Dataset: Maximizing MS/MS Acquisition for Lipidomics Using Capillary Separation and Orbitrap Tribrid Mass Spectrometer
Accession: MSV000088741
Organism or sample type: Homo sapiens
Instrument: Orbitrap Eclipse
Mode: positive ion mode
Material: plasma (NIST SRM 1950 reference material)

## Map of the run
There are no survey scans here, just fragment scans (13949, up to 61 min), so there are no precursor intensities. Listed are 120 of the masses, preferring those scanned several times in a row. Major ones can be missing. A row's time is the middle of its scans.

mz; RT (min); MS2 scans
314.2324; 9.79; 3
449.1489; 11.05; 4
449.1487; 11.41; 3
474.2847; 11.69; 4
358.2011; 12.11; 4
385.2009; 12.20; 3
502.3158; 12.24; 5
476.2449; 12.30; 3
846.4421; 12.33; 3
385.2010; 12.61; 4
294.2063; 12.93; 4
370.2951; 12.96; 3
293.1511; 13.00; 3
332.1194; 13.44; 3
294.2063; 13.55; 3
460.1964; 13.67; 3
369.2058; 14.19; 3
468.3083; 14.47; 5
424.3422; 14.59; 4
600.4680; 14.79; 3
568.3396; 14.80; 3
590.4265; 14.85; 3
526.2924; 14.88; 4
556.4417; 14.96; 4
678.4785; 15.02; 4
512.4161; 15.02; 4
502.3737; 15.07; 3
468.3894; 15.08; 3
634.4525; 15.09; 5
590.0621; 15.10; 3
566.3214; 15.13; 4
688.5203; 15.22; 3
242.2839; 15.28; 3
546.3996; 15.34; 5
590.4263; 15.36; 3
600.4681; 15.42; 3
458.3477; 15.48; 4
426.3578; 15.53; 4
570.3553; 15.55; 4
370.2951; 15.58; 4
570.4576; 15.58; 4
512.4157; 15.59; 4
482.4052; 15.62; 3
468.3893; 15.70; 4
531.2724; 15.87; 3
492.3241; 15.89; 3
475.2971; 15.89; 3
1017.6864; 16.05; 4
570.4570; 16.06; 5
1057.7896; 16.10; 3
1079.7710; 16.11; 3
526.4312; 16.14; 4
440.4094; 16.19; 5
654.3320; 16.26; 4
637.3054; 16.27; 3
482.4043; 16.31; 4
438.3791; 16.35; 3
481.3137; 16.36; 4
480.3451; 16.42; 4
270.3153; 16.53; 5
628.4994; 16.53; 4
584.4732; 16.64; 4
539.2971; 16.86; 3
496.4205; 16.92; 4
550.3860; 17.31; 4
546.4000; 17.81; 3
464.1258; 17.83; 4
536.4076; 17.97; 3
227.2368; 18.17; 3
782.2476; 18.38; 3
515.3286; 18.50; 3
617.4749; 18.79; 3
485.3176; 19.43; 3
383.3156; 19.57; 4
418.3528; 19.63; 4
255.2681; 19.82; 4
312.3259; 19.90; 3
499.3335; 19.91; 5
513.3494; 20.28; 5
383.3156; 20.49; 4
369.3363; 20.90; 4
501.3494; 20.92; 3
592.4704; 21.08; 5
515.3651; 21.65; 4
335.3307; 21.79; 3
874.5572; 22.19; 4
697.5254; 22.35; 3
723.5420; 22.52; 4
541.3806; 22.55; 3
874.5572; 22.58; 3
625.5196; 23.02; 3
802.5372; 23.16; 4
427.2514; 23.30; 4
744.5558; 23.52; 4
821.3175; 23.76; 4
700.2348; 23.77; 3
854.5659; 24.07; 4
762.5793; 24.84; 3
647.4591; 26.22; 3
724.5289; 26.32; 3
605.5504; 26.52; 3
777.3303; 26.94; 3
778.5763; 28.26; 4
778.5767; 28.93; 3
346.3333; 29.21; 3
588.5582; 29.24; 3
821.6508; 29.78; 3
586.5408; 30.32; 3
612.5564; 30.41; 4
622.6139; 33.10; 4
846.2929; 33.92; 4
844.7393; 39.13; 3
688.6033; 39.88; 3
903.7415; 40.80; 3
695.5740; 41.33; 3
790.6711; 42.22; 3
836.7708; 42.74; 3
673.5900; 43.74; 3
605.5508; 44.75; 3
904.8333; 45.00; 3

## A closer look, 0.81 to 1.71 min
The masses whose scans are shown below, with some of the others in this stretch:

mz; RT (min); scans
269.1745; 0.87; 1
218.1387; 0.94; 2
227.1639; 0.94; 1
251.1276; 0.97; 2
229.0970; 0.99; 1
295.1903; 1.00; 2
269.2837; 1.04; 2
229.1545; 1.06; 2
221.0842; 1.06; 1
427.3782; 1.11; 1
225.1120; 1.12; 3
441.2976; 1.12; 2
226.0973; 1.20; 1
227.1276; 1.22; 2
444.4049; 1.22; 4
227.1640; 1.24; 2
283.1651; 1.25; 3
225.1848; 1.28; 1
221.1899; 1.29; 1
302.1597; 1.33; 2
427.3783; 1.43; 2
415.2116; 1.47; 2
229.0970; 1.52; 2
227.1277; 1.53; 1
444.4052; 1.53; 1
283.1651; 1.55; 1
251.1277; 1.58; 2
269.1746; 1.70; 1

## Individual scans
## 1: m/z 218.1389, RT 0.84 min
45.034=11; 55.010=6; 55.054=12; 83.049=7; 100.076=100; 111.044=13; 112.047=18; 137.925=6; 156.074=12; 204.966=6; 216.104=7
Composition C10H20NO4+; not identified further.
Peak formulas, by exact mass: 111.044 C6H7O2+; 100.076 C5H10NO+ (loss of C5H10O3); 83.049 C5H7O+ (loss of C5H13NO3); 55.054 C4H7+ (loss of C6H13NO4); 45.034 C2H5O+ (loss of C8H15NO3)

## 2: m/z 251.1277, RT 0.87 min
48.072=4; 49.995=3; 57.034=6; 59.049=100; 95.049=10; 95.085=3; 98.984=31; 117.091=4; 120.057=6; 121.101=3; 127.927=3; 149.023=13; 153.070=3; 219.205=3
Ion C14H19O4+, likely [M+H]+ of C14H18O4; structure open.
Structure candidates for C14H18O4 [M+H]+, most likely first: Dipropyl phthalate, CCCOC(=O)c1ccccc1C(=O)OCCC, p=0.28; CC1COC(c2ccc(C3OCC(C)O3)cc2)O1, p=0.06; ethyl 2-(4-acetylphenoxy)-2-methylpropanoate, CCOC(=O)C(C)(C)Oc1ccc(C(C)=O)cc1, p=0.03; CC(C)(O)C(=O)c1ccc(C(=O)C(C)(C)O)cc1, p=0.03; none of these, p=0.60
Peak formulas, by exact mass: 149.023 C8H5O3+ (loss of C6H14O); 117.091 C6H13O2+ (loss of C8H6O2); 95.049 C6H7O+ (loss of C8H12O3); 59.049 C3H7O+ (loss of C11H12O3); 57.034 C3H5O+ (loss of C11H14O3)

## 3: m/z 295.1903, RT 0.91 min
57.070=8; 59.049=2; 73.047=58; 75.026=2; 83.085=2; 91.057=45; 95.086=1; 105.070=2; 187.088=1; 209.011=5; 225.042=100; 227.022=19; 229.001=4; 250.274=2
Reads as siloxane background ion.

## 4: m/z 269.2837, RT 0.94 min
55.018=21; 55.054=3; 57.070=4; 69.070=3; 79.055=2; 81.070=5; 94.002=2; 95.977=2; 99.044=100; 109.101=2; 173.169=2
Tentative composition C18H37O+. Some main peaks are unassigned, so the spectrum may be mixed.

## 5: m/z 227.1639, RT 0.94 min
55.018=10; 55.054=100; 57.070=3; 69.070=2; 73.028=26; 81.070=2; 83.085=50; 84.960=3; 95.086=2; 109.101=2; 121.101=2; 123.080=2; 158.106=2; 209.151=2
Composition C13H23O3+; not identified further.
Peak formulas, by exact mass: 83.085 C6H11+ (loss of C7H12O3); 73.028 C3H5O2+ (loss of C10H18O); 55.054 C4H7+ (loss of C9H16O3); 55.018 C3H3O+ (loss of C10H20O2)

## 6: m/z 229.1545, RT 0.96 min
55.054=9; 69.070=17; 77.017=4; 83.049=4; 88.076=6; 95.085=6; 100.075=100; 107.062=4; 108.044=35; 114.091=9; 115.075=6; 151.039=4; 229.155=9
Tentative composition C11H21N2O3+.
Peak formulas, by exact mass: 229.155 C11H21N2O3+ precursor; 115.075 C6H11O2+ (loss of C5H10N2O); 114.091 C6H12NO+ (loss of C5H9NO2); 108.044 C6H6NO+; 100.075 C5H10NO+ (loss of C6H11NO2); 95.085 C7H11+ (loss of C4H10N2O3); 88.076 C4H10NO+ (loss of C7H11NO2); 69.070 C5H9+ (loss of C6H12N2O3); 55.054 C4H7+ (loss of C7H14N2O3)

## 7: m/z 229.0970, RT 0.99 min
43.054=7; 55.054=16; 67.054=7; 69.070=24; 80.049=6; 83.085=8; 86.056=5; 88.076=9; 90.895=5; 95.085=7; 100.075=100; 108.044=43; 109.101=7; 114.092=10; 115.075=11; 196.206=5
The ion is best explained as C13H13N2O2+.
Peak formulas, by exact mass: 108.044 C6H6NO+ (loss of C7H7NO); 80.049 C5H6N+ (loss of C8H7NO2); 69.070 C5H9+ (loss of C8H4N2O2); 67.054 C5H7+ (loss of C8H6N2O2); 55.054 C4H7+ (loss of C9H6N2O2); 43.054 C3H7+ (loss of C10H6N2O2)

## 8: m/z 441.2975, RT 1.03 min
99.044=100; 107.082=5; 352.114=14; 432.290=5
[M+Na]+ of C26H42O4: Maxacalcitol, C=C1C(=CC=C2CCCC3(C)C2CCC3C(C)OCCC(C)(C)O)CC(O)CC1O. Class: Steroids and steroid derivatives.
Structure candidates for C26H42O4 [M+Na]+, most likely first: Maxacalcitol, C=C1C(=CC=C2CCCC3(C)C2CCC3C(C)OCCC(C)(C)O)CC(O)CC1O, p=0.93; none of these, p=0.07
Peak formulas, by exact mass: 99.044 C5H7O2+

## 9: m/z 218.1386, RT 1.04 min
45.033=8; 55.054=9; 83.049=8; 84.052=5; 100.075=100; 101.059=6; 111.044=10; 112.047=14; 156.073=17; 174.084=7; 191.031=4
Composition C10H20NO4+; not identified further.
Peak formulas, by exact mass: 111.044 C6H7O2+; 101.059 C5H9O2+ (loss of C5H11NO2); 100.075 C5H10NO+ (loss of C5H10O3); 83.049 C5H7O+ (loss of C5H13NO3); 55.054 C4H7+ (loss of C6H13NO4); 45.033 C2H5O+ (loss of C8H15NO3)

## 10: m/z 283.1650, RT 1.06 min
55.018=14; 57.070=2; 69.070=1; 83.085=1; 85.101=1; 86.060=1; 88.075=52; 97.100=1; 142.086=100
Tentative composition C14H23N2O4+.
Peak formulas, by exact mass: 142.086 C7H12NO2+ (loss of C7H11NO2); 88.075 C4H10NO+ (loss of C10H13NO3); 55.018 C3H3O+

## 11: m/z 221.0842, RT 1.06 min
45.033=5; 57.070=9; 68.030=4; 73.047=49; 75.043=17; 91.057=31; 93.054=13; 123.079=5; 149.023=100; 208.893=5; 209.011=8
Fragments with one fitting formula: 93.054 C3H9O3+, 75.043 C3H7O2+, 57.070 C4H9+, 45.033 C2H5O+.

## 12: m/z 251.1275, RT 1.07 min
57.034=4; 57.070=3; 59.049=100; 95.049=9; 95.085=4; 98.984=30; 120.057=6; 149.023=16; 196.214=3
Ion C14H19O4+, likely [M+H]+ of C14H18O4; structure open.
Structure candidates for C14H18O4 [M+H]+, most likely first: Dipropyl phthalate, CCCOC(=O)c1ccccc1C(=O)OCCC, p=0.28; CC1COC(c2ccc(C3OCC(C)O3)cc2)O1, p=0.06; ethyl 2-(4-acetylphenoxy)-2-methylpropanoate, CCOC(=O)C(C)(C)Oc1ccc(C(C)=O)cc1, p=0.03; CC(C)(O)C(=O)c1ccc(C(=O)C(C)(C)O)cc1, p=0.03; none of these, p=0.60
Peak formulas, by exact mass: 149.023 C8H5O3+ (loss of C6H14O); 95.049 C6H7O+ (loss of C8H12O3); 59.049 C3H7O+ (loss of C11H12O3); 57.034 C3H5O+ (loss of C11H14O3)

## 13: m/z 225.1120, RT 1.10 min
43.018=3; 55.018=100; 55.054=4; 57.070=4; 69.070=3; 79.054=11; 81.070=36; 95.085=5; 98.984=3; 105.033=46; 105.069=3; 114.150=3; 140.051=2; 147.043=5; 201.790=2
Ion C12H17O4+, likely [M+H]+ of C12H16O4; structure open.
Structure candidates for C12H16O4 [M+H]+, most likely first: (2-prop-2-enoyloxycyclohexyl) prop-2-enoate, C=CC(=O)OC1CCCCC1OC(=O)C=C, p=0.08; (4-prop-2-enoyloxycyclohexyl) prop-2-enoate, C=CC(=O)OC1CCC(OC(=O)C=C)CC1, p=0.08; (3-prop-2-enoyloxycyclohexyl) prop-2-enoate, C=CC(=O)OC1CCCC(OC(=O)C=C)C1, p=0.03; none of these, p=0.81
Peak formulas, by exact mass: 147.043 C9H7O2+; 105.033 C7H5O+ (loss of C5H12O3); 95.085 C7H11+ (loss of C5H6O4); 81.070 C6H9+ (loss of C6H8O4); 79.054 C6H7+ (loss of C6H10O4); 55.018 C3H3O+ (loss of C9H14O3)

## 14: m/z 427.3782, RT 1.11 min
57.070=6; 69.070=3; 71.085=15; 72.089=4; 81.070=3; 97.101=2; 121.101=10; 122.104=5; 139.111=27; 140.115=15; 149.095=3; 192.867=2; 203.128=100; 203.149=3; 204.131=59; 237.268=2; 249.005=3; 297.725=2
Ion C26H51O4+, likely [M+H]+ of C26H50O4; structure open. Class: Fatty Acyls.
Peak formulas, by exact mass: 203.128 C10H19O4+; 139.111 C9H15O+; 121.101 C9H13+; 71.085 C5H11+; 57.070 C4H9+

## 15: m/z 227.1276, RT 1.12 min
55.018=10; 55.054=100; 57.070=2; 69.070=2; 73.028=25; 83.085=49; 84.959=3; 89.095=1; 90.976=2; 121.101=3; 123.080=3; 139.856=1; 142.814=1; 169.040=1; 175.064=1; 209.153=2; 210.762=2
Ion C12H19O4+, likely [M+H]+ of C12H18O4; structure open.
Structure candidates for C12H18O4 [M+H]+, most likely first: 1,6-Bis(acryloyloxy)hexane, C=CC(=O)OCCCCCCOC(=O)C=C, p=0.49; (3-methyl-5-prop-2-enoyloxypentyl) prop-2-enoate, C=CC(=O)OCCC(C)CCOC(=O)C=C, p=0.07; 2-prop-2-enoyloxyhexyl prop-2-enoate, C=CC(=O)OCC(CCCC)OC(=O)C=C, p=0.04; 5-prop-2-enoyloxyhexyl prop-2-enoate, C=CC(=O)OCCCCC(C)OC(=O)C=C, p=0.04; none of these, p=0.36
Peak formulas, by exact mass: 83.085 C6H11+ (loss of C6H8O4); 73.028 C3H5O2+ (loss of C9H14O2); 55.054 C4H7+ (loss of C8H12O4); 55.018 C3H3O+ (loss of C9H16O3)

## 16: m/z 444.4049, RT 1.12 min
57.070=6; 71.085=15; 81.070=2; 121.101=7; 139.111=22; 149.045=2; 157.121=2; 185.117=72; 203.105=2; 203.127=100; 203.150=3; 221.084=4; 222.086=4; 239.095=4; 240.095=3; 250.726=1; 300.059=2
Composition C26H54NO4+; not identified further. Class: Fatty Acyls.
Peak formulas, by exact mass: 203.127 C10H19O4+; 185.117 C10H17O3+; 139.111 C9H15O+; 121.101 C9H13+; 71.085 C5H11+; 57.070 C4H9+

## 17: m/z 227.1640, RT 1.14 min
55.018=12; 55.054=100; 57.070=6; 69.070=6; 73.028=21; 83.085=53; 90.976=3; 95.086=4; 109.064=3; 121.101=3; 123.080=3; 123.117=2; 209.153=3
Composition C13H23O3+; not identified further.
Peak formulas, by exact mass: 83.085 C6H11+ (loss of C7H12O3); 73.028 C3H5O2+ (loss of C10H18O); 69.070 C5H9+ (loss of C8H14O3); 57.070 C4H9+ (loss of C9H14O3); 55.054 C4H7+ (loss of C9H16O3); 55.018 C3H3O+ (loss of C10H20O2)

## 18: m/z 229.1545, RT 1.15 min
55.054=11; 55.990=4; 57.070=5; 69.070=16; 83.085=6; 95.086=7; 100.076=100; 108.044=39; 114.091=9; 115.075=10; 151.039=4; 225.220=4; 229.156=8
Tentative composition C11H21N2O3+.
Peak formulas, by exact mass: 229.156 C11H21N2O3+ precursor; 115.075 C6H11O2+ (loss of C5H10N2O); 114.091 C6H12NO+ (loss of C5H9NO2); 108.044 C6H6NO+; 100.076 C5H10NO+ (loss of C6H11NO2); 95.086 C7H11+ (loss of C4H10N2O3); 83.085 C6H11+ (loss of C5H10N2O3); 69.070 C5H9+ (loss of C6H12N2O3); 57.070 C4H9+ (loss of C7H12N2O3); 55.054 C4H7+ (loss of C7H14N2O3)

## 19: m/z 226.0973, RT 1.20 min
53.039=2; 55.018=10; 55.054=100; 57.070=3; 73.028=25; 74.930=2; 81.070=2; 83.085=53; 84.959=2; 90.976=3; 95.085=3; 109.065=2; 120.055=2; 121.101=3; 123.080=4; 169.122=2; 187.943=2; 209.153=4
Fragments with one fitting formula: 83.085 C6H11+, 55.054 C4H7+, 55.018 C3H3O+.

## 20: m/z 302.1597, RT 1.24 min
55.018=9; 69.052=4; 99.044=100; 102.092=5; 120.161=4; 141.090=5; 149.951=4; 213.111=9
Ion C14H24NO6+, likely [M+NH4]+ of C14H20O6; structure open.
Peak formulas, by exact mass: 213.111 C11H17O4+ (loss of C3H7NO2); 141.090 C8H13O2+ (loss of C6H11NO4); 99.044 C5H7O2+; 55.018 C3H3O+

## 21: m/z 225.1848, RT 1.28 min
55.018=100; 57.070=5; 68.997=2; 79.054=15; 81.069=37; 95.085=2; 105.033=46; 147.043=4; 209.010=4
Composition C14H25O2+; not identified further.
Peak formulas, by exact mass: 81.069 C6H9+ (loss of C8H16O2); 79.054 C6H7+ (loss of C8H18O2); 57.070 C4H9+ (loss of C10H16O2); 55.018 C3H3O+ (loss of C11H22O)

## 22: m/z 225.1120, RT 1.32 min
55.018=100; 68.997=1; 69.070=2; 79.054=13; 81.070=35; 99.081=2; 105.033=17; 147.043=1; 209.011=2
Composition C12H17O4+; not identified further.
Peak formulas, by exact mass: 105.033 C7H5O+ (loss of C5H12O3); 81.070 C6H9+ (loss of C6H8O4); 79.054 C6H7+ (loss of C6H10O4); 55.018 C3H3O+ (loss of C9H14O3)

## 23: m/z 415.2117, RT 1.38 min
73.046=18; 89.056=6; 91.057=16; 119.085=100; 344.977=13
Composition C24H31O6+; not identified further.
Peak formulas, by exact mass: 119.085 C9H11+

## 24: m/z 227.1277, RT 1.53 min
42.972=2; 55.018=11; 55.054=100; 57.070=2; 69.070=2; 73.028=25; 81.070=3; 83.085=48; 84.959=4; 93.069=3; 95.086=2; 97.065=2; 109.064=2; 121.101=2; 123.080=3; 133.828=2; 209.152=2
Composition C12H19O4+; not identified further.
Peak formulas, by exact mass: 83.085 C6H11+ (loss of C6H8O4); 73.028 C3H5O2+ (loss of C9H14O2); 55.054 C4H7+ (loss of C8H12O4); 55.018 C3H3O+ (loss of C9H16O3)

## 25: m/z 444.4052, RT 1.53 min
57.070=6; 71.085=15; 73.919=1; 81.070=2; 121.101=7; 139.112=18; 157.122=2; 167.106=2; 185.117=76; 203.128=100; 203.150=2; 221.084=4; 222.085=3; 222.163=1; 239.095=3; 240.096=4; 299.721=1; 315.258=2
Ion C26H54NO4+, likely [M+NH4]+ of C26H50O4; structure open. Class: Fatty Acyls.
Structure candidates for C26H50O4 [M+NH4]+, most likely first: bis (2ethylhexyl) sebacate, CCCCC(CC)COC(=O)CCCCCCCCC(=O)OCC(CC)CCCC, p=0.22; Dioctyl sebacate, CCCCCCCCOC(=O)CCCCCCCCC(=O)OCCCCCCCC, p=0.08; none of these, p=0.70
Peak formulas, by exact mass: 203.128 C10H19O4+; 185.117 C10H17O3+; 139.112 C9H15O+; 121.101 C9H13+; 71.085 C5H11+; 57.070 C4H9+

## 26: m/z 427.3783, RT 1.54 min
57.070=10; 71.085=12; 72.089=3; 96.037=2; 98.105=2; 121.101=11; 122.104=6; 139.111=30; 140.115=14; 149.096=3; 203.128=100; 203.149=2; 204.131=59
Ion C26H51O4+, likely [M+H]+ of C26H50O4; structure open. Class: Fatty Acyls.
Peak formulas, by exact mass: 203.128 C10H19O4+; 139.111 C9H15O+; 121.101 C9H13+; 71.085 C5H11+; 57.070 C4H9+

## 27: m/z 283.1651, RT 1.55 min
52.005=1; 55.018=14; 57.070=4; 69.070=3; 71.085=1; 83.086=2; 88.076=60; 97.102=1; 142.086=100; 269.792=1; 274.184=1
Tentative composition C14H23N2O4+.
Peak formulas, by exact mass: 142.086 C7H12NO2+ (loss of C7H11NO2); 88.076 C4H10NO+ (loss of C10H13NO3); 55.018 C3H3O+

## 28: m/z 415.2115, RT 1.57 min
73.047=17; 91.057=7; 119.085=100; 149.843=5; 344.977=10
Composition C24H31O6+; not identified further.
Peak formulas, by exact mass: 119.085 C9H11+

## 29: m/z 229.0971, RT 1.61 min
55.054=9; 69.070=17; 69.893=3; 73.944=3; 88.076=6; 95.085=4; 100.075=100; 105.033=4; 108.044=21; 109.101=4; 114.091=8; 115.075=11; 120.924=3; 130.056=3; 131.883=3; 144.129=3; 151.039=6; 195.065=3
Precursor ion composition C13H13N2O2+; no structure assigned.
Peak formulas, by exact mass: 108.044 C6H6NO+ (loss of C7H7NO); 105.033 C7H5O+ (loss of C6H8N2O); 69.070 C5H9+ (loss of C8H4N2O2); 55.054 C4H7+ (loss of C9H6N2O2)

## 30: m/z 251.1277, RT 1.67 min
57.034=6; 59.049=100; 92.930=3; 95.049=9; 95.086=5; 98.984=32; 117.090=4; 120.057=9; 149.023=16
Ion C14H19O4+, likely [M+H]+ of C14H18O4; structure open.
Structure candidates for C14H18O4 [M+H]+, most likely first: Dipropyl phthalate, CCCOC(=O)c1ccccc1C(=O)OCCC, p=0.28; CC1COC(c2ccc(C3OCC(C)O3)cc2)O1, p=0.06; ethyl 2-(4-acetylphenoxy)-2-methylpropanoate, CCOC(=O)C(C)(C)Oc1ccc(C(C)=O)cc1, p=0.03; CC(C)(O)C(=O)c1ccc(C(=O)C(C)(C)O)cc1, p=0.03; none of these, p=0.60
Peak formulas, by exact mass: 149.023 C8H5O3+ (loss of C6H14O); 95.086 C7H11+ (loss of C7H8O4); 95.049 C6H7O+ (loss of C8H12O3); 59.049 C3H7O+ (loss of C11H12O3); 57.034 C3H5O+ (loss of C11H14O3)

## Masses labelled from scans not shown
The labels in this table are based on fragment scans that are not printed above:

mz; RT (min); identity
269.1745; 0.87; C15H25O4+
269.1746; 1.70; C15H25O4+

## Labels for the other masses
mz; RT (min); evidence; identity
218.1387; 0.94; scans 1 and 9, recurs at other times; C10H20NO4+ (perhaps background, or a peak's tail)
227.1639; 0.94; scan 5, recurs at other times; C13H23O3+ (perhaps background, or a peak's tail)
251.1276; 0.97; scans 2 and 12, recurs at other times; probably C14H18O4 [M+H]+ (perhaps background, or a peak's tail)
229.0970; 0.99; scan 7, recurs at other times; C13H13N2O2+ (perhaps background, or a peak's tail)
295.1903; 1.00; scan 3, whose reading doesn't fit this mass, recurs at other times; unknown (perhaps background, or a peak's tail)
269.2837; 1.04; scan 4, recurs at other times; tentatively C18H37O+ (the spectrum may be mixed) (perhaps background, or a peak's tail)
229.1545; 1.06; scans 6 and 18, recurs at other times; tentatively C11H21N2O3+ (perhaps background, or a peak's tail)
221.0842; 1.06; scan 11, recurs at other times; unknown (perhaps background, or a peak's tail)
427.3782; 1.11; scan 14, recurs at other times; probably C26H50O4 [M+H]+ (perhaps background, or a peak's tail)
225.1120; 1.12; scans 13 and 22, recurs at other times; probably C12H16O4 [M+H]+ (perhaps background, or a peak's tail)
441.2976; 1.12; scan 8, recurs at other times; Maxacalcitol, C26H42O4 [M+Na]+ (perhaps background, or a peak's tail)
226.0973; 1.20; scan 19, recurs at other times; unknown (perhaps background, or a peak's tail)
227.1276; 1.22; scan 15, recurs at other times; probably C12H18O4 [M+H]+ (perhaps background, or a peak's tail)
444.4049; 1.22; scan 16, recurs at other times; C26H54NO4+ (perhaps background, or a peak's tail)
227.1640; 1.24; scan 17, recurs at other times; C13H23O3+ (perhaps background, or a peak's tail)
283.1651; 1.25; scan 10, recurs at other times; tentatively C14H23N2O4+ (perhaps background, or a peak's tail)
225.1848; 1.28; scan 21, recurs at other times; C14H25O2+ (perhaps background, or a peak's tail)
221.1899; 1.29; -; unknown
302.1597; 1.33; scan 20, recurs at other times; probably C14H20O6 [M+NH4]+ (perhaps background, or a peak's tail)
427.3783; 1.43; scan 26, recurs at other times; probably C26H50O4 [M+H]+ (perhaps background, or a peak's tail)
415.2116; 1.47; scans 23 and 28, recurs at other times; C24H31O6+ (perhaps background, or a peak's tail)
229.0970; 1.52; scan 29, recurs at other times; C13H13N2O2+ (perhaps background, or a peak's tail)
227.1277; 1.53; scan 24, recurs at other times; C12H19O4+ (perhaps background, or a peak's tail)
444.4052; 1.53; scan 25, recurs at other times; probably C26H50O4 [M+NH4]+ (perhaps background, or a peak's tail)
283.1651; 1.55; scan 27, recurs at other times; tentatively C14H23N2O4+ (perhaps background, or a peak's tail)
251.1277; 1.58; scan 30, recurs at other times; probably C14H18O4 [M+H]+ (perhaps background, or a peak's tail)